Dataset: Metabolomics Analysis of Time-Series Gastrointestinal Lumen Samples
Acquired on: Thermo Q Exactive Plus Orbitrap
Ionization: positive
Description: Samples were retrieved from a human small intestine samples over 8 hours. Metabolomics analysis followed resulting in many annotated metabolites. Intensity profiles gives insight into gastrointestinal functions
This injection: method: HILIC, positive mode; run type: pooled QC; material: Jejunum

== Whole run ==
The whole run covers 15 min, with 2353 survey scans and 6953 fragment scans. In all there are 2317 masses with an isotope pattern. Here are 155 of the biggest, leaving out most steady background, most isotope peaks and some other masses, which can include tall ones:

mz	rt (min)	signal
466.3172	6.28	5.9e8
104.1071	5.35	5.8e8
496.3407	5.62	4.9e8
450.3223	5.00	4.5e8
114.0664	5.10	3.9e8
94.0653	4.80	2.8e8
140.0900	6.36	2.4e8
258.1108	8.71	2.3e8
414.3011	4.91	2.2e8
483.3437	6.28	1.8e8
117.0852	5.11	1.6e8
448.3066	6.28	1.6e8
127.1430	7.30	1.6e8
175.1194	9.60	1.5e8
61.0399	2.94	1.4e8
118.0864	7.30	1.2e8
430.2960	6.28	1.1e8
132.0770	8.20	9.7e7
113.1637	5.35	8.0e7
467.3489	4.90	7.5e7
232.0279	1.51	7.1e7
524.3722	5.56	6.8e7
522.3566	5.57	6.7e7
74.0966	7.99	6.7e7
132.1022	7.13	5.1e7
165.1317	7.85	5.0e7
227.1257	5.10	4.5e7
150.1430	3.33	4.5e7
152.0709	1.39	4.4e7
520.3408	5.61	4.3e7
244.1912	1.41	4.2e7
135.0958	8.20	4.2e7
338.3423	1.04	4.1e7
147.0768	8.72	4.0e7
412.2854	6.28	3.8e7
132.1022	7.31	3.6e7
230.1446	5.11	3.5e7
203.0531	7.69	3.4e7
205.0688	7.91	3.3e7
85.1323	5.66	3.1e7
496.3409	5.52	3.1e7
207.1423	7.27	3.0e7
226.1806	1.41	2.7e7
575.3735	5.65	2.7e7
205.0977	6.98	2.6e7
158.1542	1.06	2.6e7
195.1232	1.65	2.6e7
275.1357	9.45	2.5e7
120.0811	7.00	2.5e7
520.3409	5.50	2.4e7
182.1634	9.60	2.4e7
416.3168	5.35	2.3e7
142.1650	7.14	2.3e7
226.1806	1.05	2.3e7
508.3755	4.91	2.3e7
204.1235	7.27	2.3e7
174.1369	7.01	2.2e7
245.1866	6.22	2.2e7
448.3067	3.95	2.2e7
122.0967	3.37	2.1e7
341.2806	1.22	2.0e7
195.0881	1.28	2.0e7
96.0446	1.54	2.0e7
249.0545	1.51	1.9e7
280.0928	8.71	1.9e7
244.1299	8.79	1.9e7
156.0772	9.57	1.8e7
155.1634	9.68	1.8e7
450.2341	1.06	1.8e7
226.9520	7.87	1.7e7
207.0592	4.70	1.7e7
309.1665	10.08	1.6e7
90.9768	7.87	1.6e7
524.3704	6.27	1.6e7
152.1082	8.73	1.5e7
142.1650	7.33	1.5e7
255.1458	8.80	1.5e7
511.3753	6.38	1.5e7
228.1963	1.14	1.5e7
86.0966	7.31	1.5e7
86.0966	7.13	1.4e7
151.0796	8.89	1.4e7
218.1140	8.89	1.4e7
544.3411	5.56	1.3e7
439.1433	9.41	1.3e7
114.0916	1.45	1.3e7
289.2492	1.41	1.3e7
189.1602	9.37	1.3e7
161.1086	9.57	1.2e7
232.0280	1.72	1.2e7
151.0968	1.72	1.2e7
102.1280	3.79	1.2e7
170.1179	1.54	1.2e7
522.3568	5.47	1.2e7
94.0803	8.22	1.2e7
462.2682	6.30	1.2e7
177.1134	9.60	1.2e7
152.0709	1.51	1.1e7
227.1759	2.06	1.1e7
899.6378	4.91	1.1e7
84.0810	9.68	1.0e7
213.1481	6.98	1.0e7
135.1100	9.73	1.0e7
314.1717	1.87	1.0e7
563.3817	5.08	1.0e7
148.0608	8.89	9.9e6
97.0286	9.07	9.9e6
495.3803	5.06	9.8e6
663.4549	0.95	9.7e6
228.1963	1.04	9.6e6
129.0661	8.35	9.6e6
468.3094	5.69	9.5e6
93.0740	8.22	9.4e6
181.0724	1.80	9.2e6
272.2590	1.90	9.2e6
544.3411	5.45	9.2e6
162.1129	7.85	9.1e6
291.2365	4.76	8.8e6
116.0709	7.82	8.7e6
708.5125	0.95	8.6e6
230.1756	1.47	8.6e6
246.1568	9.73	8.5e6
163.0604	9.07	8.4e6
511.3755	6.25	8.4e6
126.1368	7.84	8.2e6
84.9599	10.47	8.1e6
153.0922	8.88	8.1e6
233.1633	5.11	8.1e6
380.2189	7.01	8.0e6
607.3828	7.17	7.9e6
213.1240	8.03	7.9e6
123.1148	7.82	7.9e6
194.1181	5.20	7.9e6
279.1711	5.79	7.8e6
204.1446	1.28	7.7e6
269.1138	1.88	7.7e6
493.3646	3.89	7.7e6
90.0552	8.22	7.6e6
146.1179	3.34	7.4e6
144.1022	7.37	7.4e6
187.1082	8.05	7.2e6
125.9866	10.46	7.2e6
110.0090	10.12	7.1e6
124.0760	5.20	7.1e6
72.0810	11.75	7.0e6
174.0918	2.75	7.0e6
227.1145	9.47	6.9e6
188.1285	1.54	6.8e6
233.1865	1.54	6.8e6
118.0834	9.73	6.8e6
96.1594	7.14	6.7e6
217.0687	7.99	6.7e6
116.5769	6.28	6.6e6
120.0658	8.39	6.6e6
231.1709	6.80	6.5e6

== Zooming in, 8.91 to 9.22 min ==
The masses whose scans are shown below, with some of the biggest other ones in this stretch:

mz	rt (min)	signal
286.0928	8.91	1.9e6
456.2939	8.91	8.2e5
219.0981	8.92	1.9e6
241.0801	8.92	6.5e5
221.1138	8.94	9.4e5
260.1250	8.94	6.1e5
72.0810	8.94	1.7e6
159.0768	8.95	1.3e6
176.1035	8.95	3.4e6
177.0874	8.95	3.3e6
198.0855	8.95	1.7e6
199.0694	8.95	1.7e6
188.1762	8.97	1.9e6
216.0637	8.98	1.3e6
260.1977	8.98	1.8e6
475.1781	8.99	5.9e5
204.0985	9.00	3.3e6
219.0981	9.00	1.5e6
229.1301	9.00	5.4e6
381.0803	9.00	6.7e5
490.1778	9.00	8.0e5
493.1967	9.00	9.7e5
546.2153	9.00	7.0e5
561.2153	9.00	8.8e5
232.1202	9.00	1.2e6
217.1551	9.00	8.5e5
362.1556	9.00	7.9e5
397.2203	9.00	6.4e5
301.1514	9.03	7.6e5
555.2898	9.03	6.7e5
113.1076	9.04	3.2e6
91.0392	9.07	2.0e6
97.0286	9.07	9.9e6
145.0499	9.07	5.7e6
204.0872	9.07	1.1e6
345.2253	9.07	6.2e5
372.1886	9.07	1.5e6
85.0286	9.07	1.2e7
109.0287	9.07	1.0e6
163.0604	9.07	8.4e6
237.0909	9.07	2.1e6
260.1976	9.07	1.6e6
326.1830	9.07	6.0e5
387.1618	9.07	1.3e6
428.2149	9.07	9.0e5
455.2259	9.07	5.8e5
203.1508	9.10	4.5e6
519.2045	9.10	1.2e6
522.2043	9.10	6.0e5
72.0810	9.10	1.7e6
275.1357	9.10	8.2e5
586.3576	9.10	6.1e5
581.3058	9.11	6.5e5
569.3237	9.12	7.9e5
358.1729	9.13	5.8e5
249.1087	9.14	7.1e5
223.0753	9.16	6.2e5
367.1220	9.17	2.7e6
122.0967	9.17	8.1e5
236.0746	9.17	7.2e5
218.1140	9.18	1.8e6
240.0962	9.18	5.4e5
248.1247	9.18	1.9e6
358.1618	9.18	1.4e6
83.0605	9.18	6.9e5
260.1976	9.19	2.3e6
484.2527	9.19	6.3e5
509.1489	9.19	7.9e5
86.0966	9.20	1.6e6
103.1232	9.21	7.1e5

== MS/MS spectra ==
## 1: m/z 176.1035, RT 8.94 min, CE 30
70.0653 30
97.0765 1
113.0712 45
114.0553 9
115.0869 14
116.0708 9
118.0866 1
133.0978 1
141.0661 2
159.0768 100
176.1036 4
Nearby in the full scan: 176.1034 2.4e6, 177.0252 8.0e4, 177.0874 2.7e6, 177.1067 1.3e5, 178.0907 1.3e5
[M+H]+ of Citrulline (C6H13N3O3); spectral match. NC(=O)NCCCC(N)C(=O)O. Class: Organic acids and derivatives > Carboxylic acids and derivatives.
Peak formulas, by exact mass:
- 176.1036 precursor
- 159.0768 C6H11N2O3+ (NH3 lost)
- 141.0661 C6H9N2O2+ (H2O + NH3 lost)
- 133.0978 C5H13N2O2+ (HNCO lost)
- 116.0708 C5H10NO2+ (piece *CCCC(N)C(=O)O)
- 115.0869 C5H11N2O+ (CH3NO2 lost)
- 114.0553 C5H8NO2+ (CH6N2O lost)
- 113.0712 C5H9N2O+ (CH5NO2 lost)
- 97.0765 C5H9N2+ (CH5NO3 lost)
- 70.0653 C4H8N+ (C2H6N2O3 lost)

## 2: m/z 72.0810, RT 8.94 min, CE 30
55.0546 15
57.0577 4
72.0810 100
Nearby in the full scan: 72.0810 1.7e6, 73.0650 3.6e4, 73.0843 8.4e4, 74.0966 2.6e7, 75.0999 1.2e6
Composition C4H10N+; not identified further. Possibly formed in the source. Confidence 1.00.
Peak formulas, by exact mass:
- 72.0810 precursor
- 55.0546 C4H7+ (NH3 lost)

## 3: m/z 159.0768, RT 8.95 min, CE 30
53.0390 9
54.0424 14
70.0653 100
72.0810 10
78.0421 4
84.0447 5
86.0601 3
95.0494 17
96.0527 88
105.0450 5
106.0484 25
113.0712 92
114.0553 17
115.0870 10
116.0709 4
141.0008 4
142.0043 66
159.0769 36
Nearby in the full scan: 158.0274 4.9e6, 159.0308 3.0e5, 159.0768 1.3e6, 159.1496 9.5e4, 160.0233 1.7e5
Comes out with scan 1, and together they fit one molecule, C6H13N3O3, as [M+H]+ there and [M+H-NH3]+ here. So this ion is probably C6H11N2O3+.
Peak formulas, by exact mass:
- 159.0769 precursor
- 116.0709 C5H10NO2+ (HNCO lost)
- 115.0870 C5H11N2O+ (CO2 lost)
- 114.0553 C5H8NO2+ (CH3NO lost)
- 113.0712 C5H9N2O+ (CH2O2 lost)
- 105.0450 C6H5N2+ (3 H2O lost)
- 84.0447 C4H6NO+ (C2H5NO2 lost)
- 72.0810 C4H10N+ (C2HNO3 lost)
- 70.0653 C4H8N+ (C2H3NO3 lost)
- 53.0390 C4H5+ (C2H6N2O3 lost)
Ranked candidates for C6H10N2O3 [M+H]+:
- NC(CCCN=C=O)C(=O)O (in silico), p=0.09
- 2-oxo-1,3-diazepane-4-carboxylic acid, O=C1NCCCC(C(=O)O)N1, p=0.07
- other, p=0.84

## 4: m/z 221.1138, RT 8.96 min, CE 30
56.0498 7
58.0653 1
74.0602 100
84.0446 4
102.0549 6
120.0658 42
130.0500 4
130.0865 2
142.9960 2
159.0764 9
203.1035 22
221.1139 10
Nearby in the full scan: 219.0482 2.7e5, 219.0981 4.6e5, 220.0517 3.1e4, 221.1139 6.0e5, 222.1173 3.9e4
[M+H]+ of C8H16N2O5; a weak lead is threonyl-threonine, CC(O)C(N)C(=O)NC(C(=O)O)C(C)O or something close to it. Confidence 0.66. Class: Carboxylic acids and derivatives.
Peak formulas, by exact mass:
- 221.1139 precursor
- 203.1035 C8H15N2O4+ (H2O lost)
- 159.0764 C6H11N2O3+ (C2H6O2 lost)
- 130.0500 C5H8NO3+ (C3H9NO2 lost)
- 120.0658 C4H10NO3+ (C4H7NO2 lost)
- 102.0549 C4H8NO2+ (C4H9NO3 lost)
- 84.0446 C4H6NO+ (C4H11NO4 lost)
- 74.0602 C3H8NO+ (C5H9NO4 lost)
- 56.0498 C3H6N+ (C5H11NO5 lost)

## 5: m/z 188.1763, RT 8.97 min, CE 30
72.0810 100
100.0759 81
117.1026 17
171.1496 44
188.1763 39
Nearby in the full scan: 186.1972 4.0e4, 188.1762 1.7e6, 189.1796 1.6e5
Tentatively N1-Acetylspermidine, CC(=O)NCCCNCCCCN (C9H21N3O, [M+H]+). Confidence 0.52. Class: Carboximidic acids and derivatives.
Peak formulas, by exact mass:
- 188.1763 precursor
- 171.1496 C9H19N2O+ (NH3 lost)
- 117.1026 C5H13N2O+ (C4H9N lost)
- 100.0759 C5H10NO+ (C4H12N2 lost)
- 72.0810 C4H10N+ (C5H12N2O lost)
Ranked candidates for C9H21N3O [M+H]+:
- N1-Acetylspermidine, CC(=O)NCCCNCCCCN, p=0.52
- N8-Acetylspermidine, CC(=O)NCCCCNCCCN, p=0.06
- other, p=0.42

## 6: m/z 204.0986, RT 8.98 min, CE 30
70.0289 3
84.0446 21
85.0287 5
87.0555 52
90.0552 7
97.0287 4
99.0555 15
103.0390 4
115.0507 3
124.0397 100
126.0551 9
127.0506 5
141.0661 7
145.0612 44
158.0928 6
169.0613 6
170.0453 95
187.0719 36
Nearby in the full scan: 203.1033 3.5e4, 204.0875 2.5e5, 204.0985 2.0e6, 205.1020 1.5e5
[M+H]+ of C7H13N3O4; probably Asn-Ala, CC(NC(=O)C(N)CC(N)=O)C(=O)O or a near isomer. Confidence 0.75. Class: Carboxylic acids and derivatives.
Peak formulas, by exact mass:
- 187.0719 C7H11N2O4+ (NH3 lost)
- 169.0613 C7H9N2O3+ (H2O + NH3 lost)
- 158.0928 C6H12N3O2+ (CH2O2 lost)
- 145.0612 C5H9N2O3+ (C2H5NO lost)
- 141.0661 C6H9N2O2+ (CH5NO2 lost)
- 127.0506 C5H7N2O2+ (C2H7NO2 lost)
- 126.0551 C6H8NO2+ (CH6N2O2 lost)
- 124.0397 C6H6NO2+
- 103.0390 C4H7O3+ (C3H7N3O lost)
- 99.0555 C4H7N2O+ (C3H7NO3 lost)
- 90.0552 C3H8NO2+ (C4H6N2O2 lost)
- 87.0555 C3H7N2O+ (C4H7NO3 lost)
- 85.0287 C4H5O2+ (C3H9N3O2 lost)
- 84.0446 C4H6NO+ (C3H8N2O3 lost)

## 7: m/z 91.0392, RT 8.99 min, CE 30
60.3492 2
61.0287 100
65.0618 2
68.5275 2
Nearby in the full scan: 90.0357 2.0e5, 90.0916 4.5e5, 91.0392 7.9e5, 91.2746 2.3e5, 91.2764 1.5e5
Composition C3H7O3+; not identified further. A better scan would help confirm this. Confidence 0.98.
Peak formulas, by exact mass:
- 61.0287 C2H5O2+ (CH2O lost)
Ranked candidates for C3H6O3 [M+H]+:
- Dihydroxyacetone, O=C(CO)CO, p=0.10
- other, p=0.90

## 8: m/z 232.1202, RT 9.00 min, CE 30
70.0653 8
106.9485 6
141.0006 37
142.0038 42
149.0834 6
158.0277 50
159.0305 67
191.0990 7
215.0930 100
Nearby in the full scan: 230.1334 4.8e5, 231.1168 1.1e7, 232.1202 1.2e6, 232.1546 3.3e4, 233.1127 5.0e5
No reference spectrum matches. No formula scored well. Mass differences fit NH3 to 215.0930. Fragments with one fitting formula: 70.0653 C4H8N+.

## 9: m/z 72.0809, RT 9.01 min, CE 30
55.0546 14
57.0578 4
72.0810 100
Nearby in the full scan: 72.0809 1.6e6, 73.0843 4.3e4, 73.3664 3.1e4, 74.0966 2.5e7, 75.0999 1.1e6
Composition C4H10N+; not identified further. Confidence 1.00.
Peak formulas, by exact mass:
- 72.0810 precursor
- 55.0546 C4H7+ (NH3 lost)

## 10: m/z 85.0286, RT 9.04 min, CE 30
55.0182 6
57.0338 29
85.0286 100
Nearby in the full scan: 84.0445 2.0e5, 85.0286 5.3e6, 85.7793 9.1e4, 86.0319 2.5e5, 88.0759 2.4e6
C4H5O2+; most likely C4H4O2 as [M+H]+. No structure assigned. Confidence 0.86.
Peak formulas, by exact mass:
- 85.0286 precursor
- 57.0338 C3H5O+ (CO lost)
- 55.0182 C3H3O+ (CH2O lost)
Ranked candidates for C4H6O3 [M+H-H2O]+:
- T-HCA, O=C(O)C=CCO, p=0.11
- other, p=0.89

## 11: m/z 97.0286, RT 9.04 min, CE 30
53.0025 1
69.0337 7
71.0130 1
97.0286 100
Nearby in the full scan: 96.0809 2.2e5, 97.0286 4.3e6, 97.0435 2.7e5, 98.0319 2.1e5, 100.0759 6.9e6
C5H5O2+; most likely C5H4O2 as [M+H]+. No structure assigned. Confidence 0.86.
Peak formulas, by exact mass:
- 97.0286 precursor
- 71.0130 C3H3O2+ (C2H2 lost)
- 69.0337 C4H5O+ (CO lost)
- 53.0025 C3HO+ (C2H4O lost)
Ranked candidates for C5H4O2 [M+H]+:
- 4-Pyrone, O=c1ccocc1, p=0.14
- 2,5-dioxabicyclo[4.1.0]hepta-1(6),3-diene, C1=COC2=C(C2)O1, p=0.05
- other, p=0.81

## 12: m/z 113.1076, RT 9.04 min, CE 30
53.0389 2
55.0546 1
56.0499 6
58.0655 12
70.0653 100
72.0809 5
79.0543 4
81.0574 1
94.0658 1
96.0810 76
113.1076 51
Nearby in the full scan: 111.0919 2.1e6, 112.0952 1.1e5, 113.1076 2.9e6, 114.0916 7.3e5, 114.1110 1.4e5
Composition C6H13N2+; not identified further. Confidence 1.00.
Peak formulas, by exact mass:
- 113.1076 precursor
- 96.0810 C6H10N+ (NH3 lost)
- 72.0809 C4H10N+ (C2H3N lost)
- 70.0653 C4H8N+ (C2H5N lost)
- 58.0655 C3H8N+ (C3H5N lost)
- 56.0499 C3H6N+ (C3H7N lost)

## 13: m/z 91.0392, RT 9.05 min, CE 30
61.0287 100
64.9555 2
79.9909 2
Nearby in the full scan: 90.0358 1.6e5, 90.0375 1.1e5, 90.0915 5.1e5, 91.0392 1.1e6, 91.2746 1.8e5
C3H7O3+; most likely C3H6O3 as [M+H]+. No structure assigned. Confidence 0.71.
Peak formulas, by exact mass:
- 61.0287 C2H5O2+ (CH2O lost)
Ranked candidates for C3H6O3 [M+H]+:
- Dihydroxyacetone, O=C(CO)CO, p=0.47
- Methoxyacetic acid, COCC(=O)O, p=0.03
- 1,3,5-Trioxane, C1OCOCO1, p=0.03
- other, p=0.47

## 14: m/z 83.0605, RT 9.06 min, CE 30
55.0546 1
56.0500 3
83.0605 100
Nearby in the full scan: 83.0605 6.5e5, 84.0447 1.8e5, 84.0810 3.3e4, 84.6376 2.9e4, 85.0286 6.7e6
C4H7N2+; most likely C4H6N2 as [M+H]+. No structure assigned. A better scan would help confirm this. Confidence 0.82.
Peak formulas, by exact mass:
- 83.0605 precursor
- 56.0500 C3H6N+ (HCN lost)
Ranked candidates for C4H6N2 [M+H]+:
- Fomepizole, Cc1cn[nH]c1, p=0.29
- 2-Methylimidazole, Cc1ncc[nH]1, p=0.07
- 1-Methylimidazole, Cn1ccnc1, p=0.06
- other, p=0.58

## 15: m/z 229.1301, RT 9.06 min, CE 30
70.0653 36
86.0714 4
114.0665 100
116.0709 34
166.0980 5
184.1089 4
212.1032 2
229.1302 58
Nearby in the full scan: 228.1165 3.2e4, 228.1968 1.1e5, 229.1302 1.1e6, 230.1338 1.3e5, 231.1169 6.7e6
[M+H]+, C9H16N4O3, CC1N=C(NCCCC(N)C(=O)O)NC1=O, N(delta)-(5-Methyl-4-oxo-2-imidazolin-2-yl)ornithine [level 2] The spectrum does not separate it from Cc1[nH]c(NCCCC(N)C(=O)O)nc1O. (Organic acids and derivatives / Carboxylic acids and derivatives).
Peak formulas, by exact mass:
- 229.1302 precursor
- 212.1032 C9H14N3O3+ (NH3 lost)
- 184.1089 C8H14N3O2+ (CH3NO lost)
- 166.0980 C8H12N3O+ (CH5NO2 lost)
- 116.0709 C5H10NO2+ (C4H7N3O lost)
- 114.0665 C4H8N3O+ (C5H9NO2 lost)
- 86.0714 C3H8N3+ (C6H9NO3 lost)
- 70.0653 C4H8N+ (C5H9N3O3 lost)

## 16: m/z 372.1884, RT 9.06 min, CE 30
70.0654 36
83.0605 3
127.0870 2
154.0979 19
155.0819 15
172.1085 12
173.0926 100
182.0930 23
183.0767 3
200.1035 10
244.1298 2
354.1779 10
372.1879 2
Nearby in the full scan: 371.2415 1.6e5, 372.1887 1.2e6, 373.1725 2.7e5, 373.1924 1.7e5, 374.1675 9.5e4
C15H26N5O6+; most likely C15H25N5O6 as [M+H]+. No structure assigned. Confidence 1.00. Class: Polypeptides.
Peak formulas, by exact mass:
- 372.1879 precursor
- 354.1779 C15H24N5O5+ (H2O lost)
- 200.1035 C8H14N3O3+ (C7H12N2O3 lost)
- 182.0930 C8H12N3O2+ (C7H14N2O4 lost)
- 173.0926 C7H13N2O3+ (C8H13N3O3 lost)
- 172.1085 C7H14N3O2+
- 155.0819 C7H11N2O2+
- 154.0979 C7H12N3O+
- 70.0654 C4H8N+
Ranked candidates for C15H25N5O6 [M+H]+:
- CC(NC(=O)C(N)CCC(N)=O)C(=O)N1CCCC1C(=O)NCC(=O)O (in silico), p=0.19
- other, p=0.81

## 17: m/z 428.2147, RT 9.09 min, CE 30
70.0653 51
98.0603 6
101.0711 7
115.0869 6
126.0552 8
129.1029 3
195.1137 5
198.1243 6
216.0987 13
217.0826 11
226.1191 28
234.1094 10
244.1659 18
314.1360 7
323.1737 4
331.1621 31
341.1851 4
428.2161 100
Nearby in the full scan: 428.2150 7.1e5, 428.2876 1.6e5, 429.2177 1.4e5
C18H30N5O7+; most likely C18H29N5O7 as [M+H]+. No structure assigned. Confidence 0.99. Class: Polypeptides.
Peak formulas, by exact mass:
- 428.2161 precursor
- 331.1621 C13H23N4O6+ (C5H7NO lost)
- 314.1360 C13H20N3O6+ (C5H10N2O lost)
- 244.1659 C11H22N3O3+ (C7H8N2O4 lost)
- 234.1094 C8H16N3O5+ (C10H14N2O2 lost)
- 226.1191 C10H16N3O3+
- 217.0826 C8H13N2O5+
- 216.0987 C8H14N3O4+
- 198.1243 C9H16N3O2+
- 195.1137 C10H15N2O2+
- 129.1029 C6H13N2O+
- 126.0552 C6H8NO2+
- 115.0869 C5H11N2O+
- 101.0711 C4H9N2O+
- 98.0603 C5H8NO+
- 70.0653 C4H8N+
Ranked candidates for C18H29N5O7 [M+H]+:
- NC(=O)CCC(NC(=O)C1CCCN1C(=O)C1CCCN1)C(=O)NC(CO)C(=O)O (in silico), p=0.22
- other, p=0.78

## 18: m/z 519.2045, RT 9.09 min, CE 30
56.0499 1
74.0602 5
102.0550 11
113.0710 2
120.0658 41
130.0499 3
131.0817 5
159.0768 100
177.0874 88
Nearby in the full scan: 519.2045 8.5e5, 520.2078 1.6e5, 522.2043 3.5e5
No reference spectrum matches. Ranked ion formulas (unconfirmed): C18H35N2O15+, score 0.71. If C18H35N2O15+: peaks explained: 177.0874 C6H13N2O4+, 159.0768 C6H11N2O3+, 131.0817 C5H11N2O2+, 120.0658 C4H10NO3+, 102.0550 C4H8NO2+, 74.0602 C3H8NO+.

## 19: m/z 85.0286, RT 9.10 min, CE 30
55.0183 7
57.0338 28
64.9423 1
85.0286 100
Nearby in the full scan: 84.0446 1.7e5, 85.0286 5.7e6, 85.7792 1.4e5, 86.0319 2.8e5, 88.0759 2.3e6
C4H5O2+; most likely C4H4O2 as [M+H]+. No structure assigned. Confidence 0.77.
Peak formulas, by exact mass:
- 85.0286 precursor
- 57.0338 C3H5O+ (CO lost)
- 55.0183 C3H3O+ (CH2O lost)
Ranked candidates for C4H4O2 [M+H]+:
- 2(5H)-Furanone, O=C1C=CCO1, p=0.20
- 2-oxabicyclo[1.1.1]pentan-4-one, O=C1C2CC1O2, p=0.20
- 3-methylideneoxirane-2-carbaldehyde, C=C1OC1C=O, p=0.04
- other, p=0.56

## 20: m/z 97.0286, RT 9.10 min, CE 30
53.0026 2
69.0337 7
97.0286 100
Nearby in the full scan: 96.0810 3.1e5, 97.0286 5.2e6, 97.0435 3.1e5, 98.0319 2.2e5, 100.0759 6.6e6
Composition C5H5O2+; not identified further. Confidence 0.99.
Peak formulas, by exact mass:
- 97.0286 precursor
- 69.0337 C4H5O+ (CO lost)
- 53.0026 C3HO+ (C2H4O lost)

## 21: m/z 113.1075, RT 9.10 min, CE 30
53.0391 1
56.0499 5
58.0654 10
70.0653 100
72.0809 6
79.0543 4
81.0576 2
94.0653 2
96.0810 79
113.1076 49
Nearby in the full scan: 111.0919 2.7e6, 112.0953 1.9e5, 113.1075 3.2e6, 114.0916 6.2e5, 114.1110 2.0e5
Composition C6H13N2+; not identified further. Confidence 1.00.
Peak formulas, by exact mass:
- 113.1076 precursor
- 96.0810 C6H10N+ (NH3 lost)
- 72.0809 C4H10N+ (C2H3N lost)
- 70.0653 C4H8N+ (C2H5N lost)
- 58.0654 C3H8N+ (C3H5N lost)
- 56.0499 C3H6N+ (C3H7N lost)

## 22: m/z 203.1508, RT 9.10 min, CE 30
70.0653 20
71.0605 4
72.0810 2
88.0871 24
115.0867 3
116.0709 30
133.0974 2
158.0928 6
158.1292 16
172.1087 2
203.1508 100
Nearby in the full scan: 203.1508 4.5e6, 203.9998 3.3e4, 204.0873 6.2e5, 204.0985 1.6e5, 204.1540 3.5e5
Tentatively Symmetric dimethylarginine, CN=C(NC)NCCCC(N)C(=O)O (C8H18N4O2, [M+H]+). Confidence 0.53. Class: Carboxylic acids and derivatives.
Peak formulas, by exact mass:
- 203.1508 precursor
- 172.1087 C7H14N3O2+ (CH5N lost)
- 158.1292 C7H16N3O+ (CH3NO lost)
- 158.0928 C6H12N3O2+ (C2H7N lost)
- 133.0974 C5H13N2O2+ (C3H6N2 lost)
- 116.0709 C5H10NO2+ (C3H9N3 lost)
- 115.0867 C5H11N2O+ (C3H8N2O lost)
- 88.0871 C3H10N3+ (C5H9NO2 lost)
- 72.0810 C4H10N+ (C4H9N3O2 lost)
- 71.0605 C3H7N2+ (C5H12N2O2 lost)
- 70.0653 C4H8N+ (C4H11N3O2 lost)
Ranked candidates for C8H18N4O2 [M+H]+:
- Symmetric dimethylarginine, CN=C(NC)NCCCC(N)C(=O)O, p=0.53
- N,N-dimethylarginine, [H]N=C(NCCCC(N)C(=O)O)N(C)C, p=0.12
- other, p=0.35

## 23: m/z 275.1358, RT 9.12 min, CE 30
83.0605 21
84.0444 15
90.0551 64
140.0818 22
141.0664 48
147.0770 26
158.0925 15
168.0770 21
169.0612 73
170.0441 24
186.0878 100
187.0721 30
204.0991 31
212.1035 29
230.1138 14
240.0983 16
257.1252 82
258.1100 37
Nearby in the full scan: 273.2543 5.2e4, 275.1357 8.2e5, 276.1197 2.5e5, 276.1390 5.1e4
C10H19N4O5+; most likely C10H18N4O5 as [M+H]+. No structure assigned. Confidence 1.00.
Peak formulas, by exact mass:
- 257.1252 C10H17N4O4+ (H2O lost)
- 240.0983 C10H14N3O4+ (H2O + NH3 lost)
- 230.1138 C9H16N3O4+ (CH3NO lost)
- 212.1035 C9H14N3O3+ (CH5NO2 lost)
- 204.0991 C7H14N3O4+ (C3H5NO lost)
- 187.0721 C7H11N2O4+ (C3H8N2O lost)
- 186.0878 C7H12N3O3+ (C3H7NO2 lost)
- 170.0441 C5H6N4O3+•
- 169.0612 C7H9N2O3+ (C3H10N2O2 lost)
- 168.0770 C7H10N3O2+ (C3H9NO3 lost)
- 158.0925 C6H12N3O2+ (C4H7NO3 lost)
- 147.0770 C5H11N2O3+ (C5H8N2O2 lost)
- 141.0664 C6H9N2O2+ (C4H10N2O3 lost)
- 140.0818 C6H10N3O+ (C4H9NO4 lost)
- 90.0551 C3H8NO2+ (C7H11N3O3 lost)
- 84.0444 C4H6NO+ (C6H13N3O4 lost)
- 83.0605 C4H7N2+ (C6H12N2O5 lost)
Ranked candidates for C10H18N4O5 [M+H]+:
- Gln-Gly-Ala, CC(NC(=O)CNC(=O)C(N)CCC(N)=O)C(=O)O, p=0.12
- Ala-Asn-Ala, CC(N)C(=O)NC(CC(N)=O)C(=O)NC(C)C(=O)O, p=0.05
- other, p=0.83

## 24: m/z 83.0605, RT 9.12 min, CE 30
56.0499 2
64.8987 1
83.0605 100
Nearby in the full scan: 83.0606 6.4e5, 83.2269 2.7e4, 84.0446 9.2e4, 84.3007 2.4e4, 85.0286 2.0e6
C4H7N2+; most likely C4H6N2 as [M+H]+. No structure assigned. A better scan would help confirm this. Confidence 0.82.
Peak formulas, by exact mass:
- 83.0605 precursor
- 56.0499 C3H6N+ (HCN lost)
Ranked candidates for C4H6N2 [M+H]+:
- Fomepizole, Cc1cn[nH]c1, p=0.29
- 2-Methylimidazole, Cc1ncc[nH]1, p=0.06
- 1-Methylimidazole, Cn1ccnc1, p=0.06
- other, p=0.59

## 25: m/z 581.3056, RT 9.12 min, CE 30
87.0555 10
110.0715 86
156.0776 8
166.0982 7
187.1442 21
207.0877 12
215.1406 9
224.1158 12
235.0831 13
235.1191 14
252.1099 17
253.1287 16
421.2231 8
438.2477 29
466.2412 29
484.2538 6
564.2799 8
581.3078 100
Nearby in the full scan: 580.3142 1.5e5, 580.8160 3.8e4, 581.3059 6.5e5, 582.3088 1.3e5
C25H41N8O8+; most likely C25H40N8O8 as [M+H]+. No structure assigned. Confidence 1.00. Class: Polypeptides.
Peak formulas, by exact mass:
- 581.3078 precursor
- 564.2799 C25H38N7O8+ (NH3 lost)
- 466.2412 C20H32N7O6+ (C5H9NO2 lost)
- 438.2477 C19H32N7O5+ (C6H9NO3 lost)
- 253.1287 C10H21O7+
- 252.1099 C10H14N5O3+
- 235.0831 C10H11N4O3+
- 224.1158 C11H16N2O3+•
- 187.1442 C9H19N2O2+
- 166.0982 C8H12N3O+
- 156.0776 C6H10N3O2+
- 110.0715 C5H8N3+
- 87.0555 C3H7N2O+
Ranked candidates for C25H40N8O8 [M+H]+:
- CC(C)CC(NC(=O)C(N)C(C)O)C(=O)NC(CC(N)=O)C(=O)NC(Cc1cnc[nH]1)C(=O)N1CCCC1C(=O)O (in silico), p=0.06
- CCC(C)C(NC(=O)C(N)C(C)O)C(=O)NC(CC(N)=O)C(=O)NC(Cc1cnc[nH]1)C(=O)N1CCCC1C(=O)O (in silico), p=0.04
- other, p=0.90

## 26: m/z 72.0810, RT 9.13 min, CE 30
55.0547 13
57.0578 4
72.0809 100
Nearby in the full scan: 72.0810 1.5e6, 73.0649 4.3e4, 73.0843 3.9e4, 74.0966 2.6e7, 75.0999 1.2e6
Composition C4H10N+; not identified further. Possibly formed in the source. Confidence 1.00.
Peak formulas, by exact mass:
- 72.0809 precursor
- 55.0547 C4H7+ (NH3 lost)

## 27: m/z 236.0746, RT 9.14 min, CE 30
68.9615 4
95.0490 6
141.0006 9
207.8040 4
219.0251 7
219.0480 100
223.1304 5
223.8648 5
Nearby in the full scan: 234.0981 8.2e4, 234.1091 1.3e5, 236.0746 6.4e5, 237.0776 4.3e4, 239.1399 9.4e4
Best structure, with high confidence: Diphenylsulfone, O=S(=O)(c1ccccc1)c1ccccc1 (C12H10O2S, [M+NH4]+). Confidence 0.94. Class: Benzene and substituted derivatives.
Peak formulas, by exact mass:
- 219.0480 C12H11O2S+ (NH3 lost)
- 141.0006 C6H5O2S+ (piece *S(=O)(=O)c1ccccc1)
- 95.0490 C6H7O+ (C6H7NOS lost)
Ranked candidates for C12H10O2S [M+NH4]+:
- Diphenylsulfone, O=S(=O)(c1ccccc1)c1ccccc1, p=0.94
- other, p=0.06

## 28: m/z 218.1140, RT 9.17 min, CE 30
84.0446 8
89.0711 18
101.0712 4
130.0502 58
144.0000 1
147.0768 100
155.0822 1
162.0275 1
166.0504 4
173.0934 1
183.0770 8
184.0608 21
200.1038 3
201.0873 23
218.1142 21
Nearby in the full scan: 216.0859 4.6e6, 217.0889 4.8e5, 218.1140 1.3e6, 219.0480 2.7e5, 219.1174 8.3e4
[M+H]+, C8H15N3O4, CC(N)C(=O)NC(CCC(N)=O)C(=O)O, Alanyl-l-glutamine [level 2]. Class: Organic acids and derivatives > Carboxylic acids and derivatives.
Peak formulas, by exact mass:
- 218.1142 precursor
- 201.0873 C8H13N2O4+ (NH3 lost)
- 183.0770 C8H11N2O3+ (H2O + NH3 lost)
- 173.0934 C7H13N2O3+ (CH3NO lost)
- 147.0768 C5H11N2O3+ (C3H5NO lost)
- 130.0502 C5H8NO3+ (piece *C(CCC(N)=O)C(=O)O)
- 101.0712 C4H9N2O+ (C4H7NO3 lost)
- 89.0711 C3H9N2O+ (C5H7NO3 lost)
- 84.0446 C4H6NO+ (C4H10N2O3 lost)

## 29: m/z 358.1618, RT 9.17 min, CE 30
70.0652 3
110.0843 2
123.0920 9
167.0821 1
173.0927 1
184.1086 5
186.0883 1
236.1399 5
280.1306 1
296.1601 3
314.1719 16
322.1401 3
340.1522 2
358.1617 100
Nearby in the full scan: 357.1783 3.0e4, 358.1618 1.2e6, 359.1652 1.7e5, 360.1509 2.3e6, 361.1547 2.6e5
Composition C15H24N3O7+; not identified further. Confidence 0.95.
Peak formulas, by exact mass:
- 358.1617 precursor
- 322.1401 C15H20N3O5+ (2 H2O lost)
- 314.1719 C14H24N3O5+ (CO2 lost)
- 280.1306 C13H18N3O4+ (C2H6O3 lost)
- 236.1399 C12H18N3O2+ (C3H6O5 lost)
- 186.0883 C7H12N3O3+ (C8H12O4 lost)
- 184.1086 C8H14N3O2+ (C7H10O5 lost)
- 167.0821 C8H11N2O2+ (C7H13NO5 lost)
- 123.0920 C7H11N2+
- 70.0652 C4H8N+

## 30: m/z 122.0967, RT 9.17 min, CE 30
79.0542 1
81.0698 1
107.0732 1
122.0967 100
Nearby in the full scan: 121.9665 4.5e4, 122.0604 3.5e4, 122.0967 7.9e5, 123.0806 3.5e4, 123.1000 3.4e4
Composition C8H12N+; not identified further. Confidence 1.00.
Peak formulas, by exact mass:
- 122.0967 precursor
- 107.0732 C7H9N+•
- 81.0698 C6H9+ (C2H3N lost)
- 79.0542 C6H7+ (C2H5N lost)

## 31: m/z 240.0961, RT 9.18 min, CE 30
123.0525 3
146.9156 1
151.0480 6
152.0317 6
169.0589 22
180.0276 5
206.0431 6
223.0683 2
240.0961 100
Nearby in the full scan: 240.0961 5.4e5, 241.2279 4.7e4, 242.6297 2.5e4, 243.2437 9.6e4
Appears at about the same time as scan 28, and together they fit one molecule, C8H15N3O4, as [M+H]+ there and [M+Na]+ here. That would make the ion C8H15N3NaO4+.
Peak formulas, by exact mass:
- 240.0961 precursor
- 180.0276 C6H7NNaO4+ (C2H8N2 lost)
- 169.0589 C5H10N2NaO3+ (C3H5NO lost)
- 152.0317 C5H7NNaO3+ (C3H8N2O lost)
- 151.0480 C5H8N2NaO2+ (C3H7NO2 lost)
- 123.0525 C4H8N2NaO+ (C4H7NO3 lost)

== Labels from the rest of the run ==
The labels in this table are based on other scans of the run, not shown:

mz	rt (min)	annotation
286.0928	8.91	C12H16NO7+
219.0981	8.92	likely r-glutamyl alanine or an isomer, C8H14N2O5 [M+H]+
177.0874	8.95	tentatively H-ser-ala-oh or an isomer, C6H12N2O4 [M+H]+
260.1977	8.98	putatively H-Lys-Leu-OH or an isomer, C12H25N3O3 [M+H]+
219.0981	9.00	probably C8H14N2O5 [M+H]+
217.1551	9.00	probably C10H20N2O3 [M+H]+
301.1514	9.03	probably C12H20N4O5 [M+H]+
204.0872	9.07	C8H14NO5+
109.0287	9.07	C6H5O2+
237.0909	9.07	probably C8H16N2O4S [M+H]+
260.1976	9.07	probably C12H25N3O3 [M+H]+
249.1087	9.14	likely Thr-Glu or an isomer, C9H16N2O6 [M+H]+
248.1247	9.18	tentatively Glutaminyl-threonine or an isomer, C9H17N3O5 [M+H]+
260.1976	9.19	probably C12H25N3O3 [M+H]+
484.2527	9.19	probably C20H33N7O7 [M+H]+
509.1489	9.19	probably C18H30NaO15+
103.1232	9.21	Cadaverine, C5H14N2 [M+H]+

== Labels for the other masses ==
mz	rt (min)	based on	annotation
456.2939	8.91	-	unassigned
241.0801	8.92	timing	probably [M+Na]+ of the molecule that gives 219.0981 (likely r-glutamyl alanine or an isomer)
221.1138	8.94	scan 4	tentatively threonyl-threonine or an isomer, C8H16N2O5 [M+H]+
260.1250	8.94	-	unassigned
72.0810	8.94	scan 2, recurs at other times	C4H10N+ (perhaps background, or a peak's tail)
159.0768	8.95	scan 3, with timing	probably [M+H-NH3]+ of the molecule that gives 176.1035 (putatively Citrulline)
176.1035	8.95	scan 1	putatively Citrulline, C6H13N3O3 [M+H]+
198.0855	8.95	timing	probably [M+Na]+ of the molecule that gives 176.1035 (putatively Citrulline)
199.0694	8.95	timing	probably [M+Na]+ of the molecule that gives 177.0874 (tentatively H-ser-ala-oh or an isomer)
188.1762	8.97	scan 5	tentatively N1-Acetylspermidine, C9H21N3O [M+H]+
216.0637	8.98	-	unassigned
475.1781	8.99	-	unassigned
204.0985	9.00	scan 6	likely Asn-Ala or an isomer, C7H13N3O4 [M+H]+
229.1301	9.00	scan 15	putatively N(delta)-(5-Methyl-4-oxo-2-imidazolin-2-yl)ornithine or an isomer, C9H16N4O3 [M+H]+
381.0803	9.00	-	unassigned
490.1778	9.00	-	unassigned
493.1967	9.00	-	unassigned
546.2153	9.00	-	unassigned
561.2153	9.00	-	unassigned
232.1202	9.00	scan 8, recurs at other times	unassigned (perhaps background, or a peak's tail)
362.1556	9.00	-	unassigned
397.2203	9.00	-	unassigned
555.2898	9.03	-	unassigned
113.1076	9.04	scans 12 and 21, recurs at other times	C6H13N2+ (perhaps background, or a peak's tail)
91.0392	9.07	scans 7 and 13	probably C3H6O3 [M+H]+
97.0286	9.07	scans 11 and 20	probably C5H4O2 [M+H]+
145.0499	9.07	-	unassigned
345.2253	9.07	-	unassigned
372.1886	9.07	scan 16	probably C15H25N5O6 [M+H]+
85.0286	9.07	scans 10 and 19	probably C4H4O2 [M+H]+
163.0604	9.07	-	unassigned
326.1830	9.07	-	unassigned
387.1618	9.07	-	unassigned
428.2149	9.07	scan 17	probably C18H29N5O7 [M+H]+
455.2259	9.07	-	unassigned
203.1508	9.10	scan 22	tentatively Symmetric dimethylarginine, C8H18N4O2 [M+H]+
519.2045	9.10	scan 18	unassigned
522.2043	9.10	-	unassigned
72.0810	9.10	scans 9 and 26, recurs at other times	C4H10N+ (perhaps background, or a peak's tail)
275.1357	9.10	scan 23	probably C10H18N4O5 [M+H]+
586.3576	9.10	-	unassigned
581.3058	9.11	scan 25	probably C25H40N8O8 [M+H]+
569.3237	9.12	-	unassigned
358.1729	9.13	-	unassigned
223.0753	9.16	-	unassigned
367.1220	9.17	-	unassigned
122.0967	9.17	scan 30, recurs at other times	C8H12N+ (perhaps background, or a peak's tail)
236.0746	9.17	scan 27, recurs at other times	Diphenylsulfone, C12H10O2S [M+NH4]+, usually a lab contaminant (perhaps background, or a peak's tail)
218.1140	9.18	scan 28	putatively Alanyl-l-glutamine, C8H15N3O4 [M+H]+
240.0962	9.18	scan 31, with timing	probably [M+Na]+ of the molecule that gives 218.1140 (putatively Alanyl-l-glutamine)
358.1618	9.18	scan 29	C15H24N3O7+
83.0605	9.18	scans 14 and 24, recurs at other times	probably C4H6N2 [M+H]+ (perhaps background, or a peak's tail)
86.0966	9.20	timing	probably [M+H-NH3]+ of the molecule that gives 103.1232 (Cadaverine)

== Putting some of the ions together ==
- At 8.92 min, 2 masses probably come from one molecule, likely r-glutamyl alanine or an isomer (C8H14N2O5): 219.0981 [M+H]+ and 241.0801 [M+Na]+.
- At 8.95 min, 3 masses probably come from one molecule, putatively Citrulline (C6H13N3O3): 176.1035 [M+H]+, 198.0855 [M+Na]+ and 159.0768 [M+H-NH3]+.
- At 8.95 min, 2 masses probably come from one molecule, tentatively H-ser-ala-oh or an isomer (C6H12N2O4): 177.0874 [M+H]+ and 199.0694 [M+Na]+.
- At 9.18 min, 2 masses probably come from one molecule, putatively Alanyl-l-glutamine (C8H15N3O4): 218.1140 [M+H]+ and 240.0962 [M+Na]+.
- At 9.21 min, 2 masses probably come from one molecule, Cadaverine (C5H14N2): 103.1232 [M+H]+ and 86.0966 [M+H-NH3]+.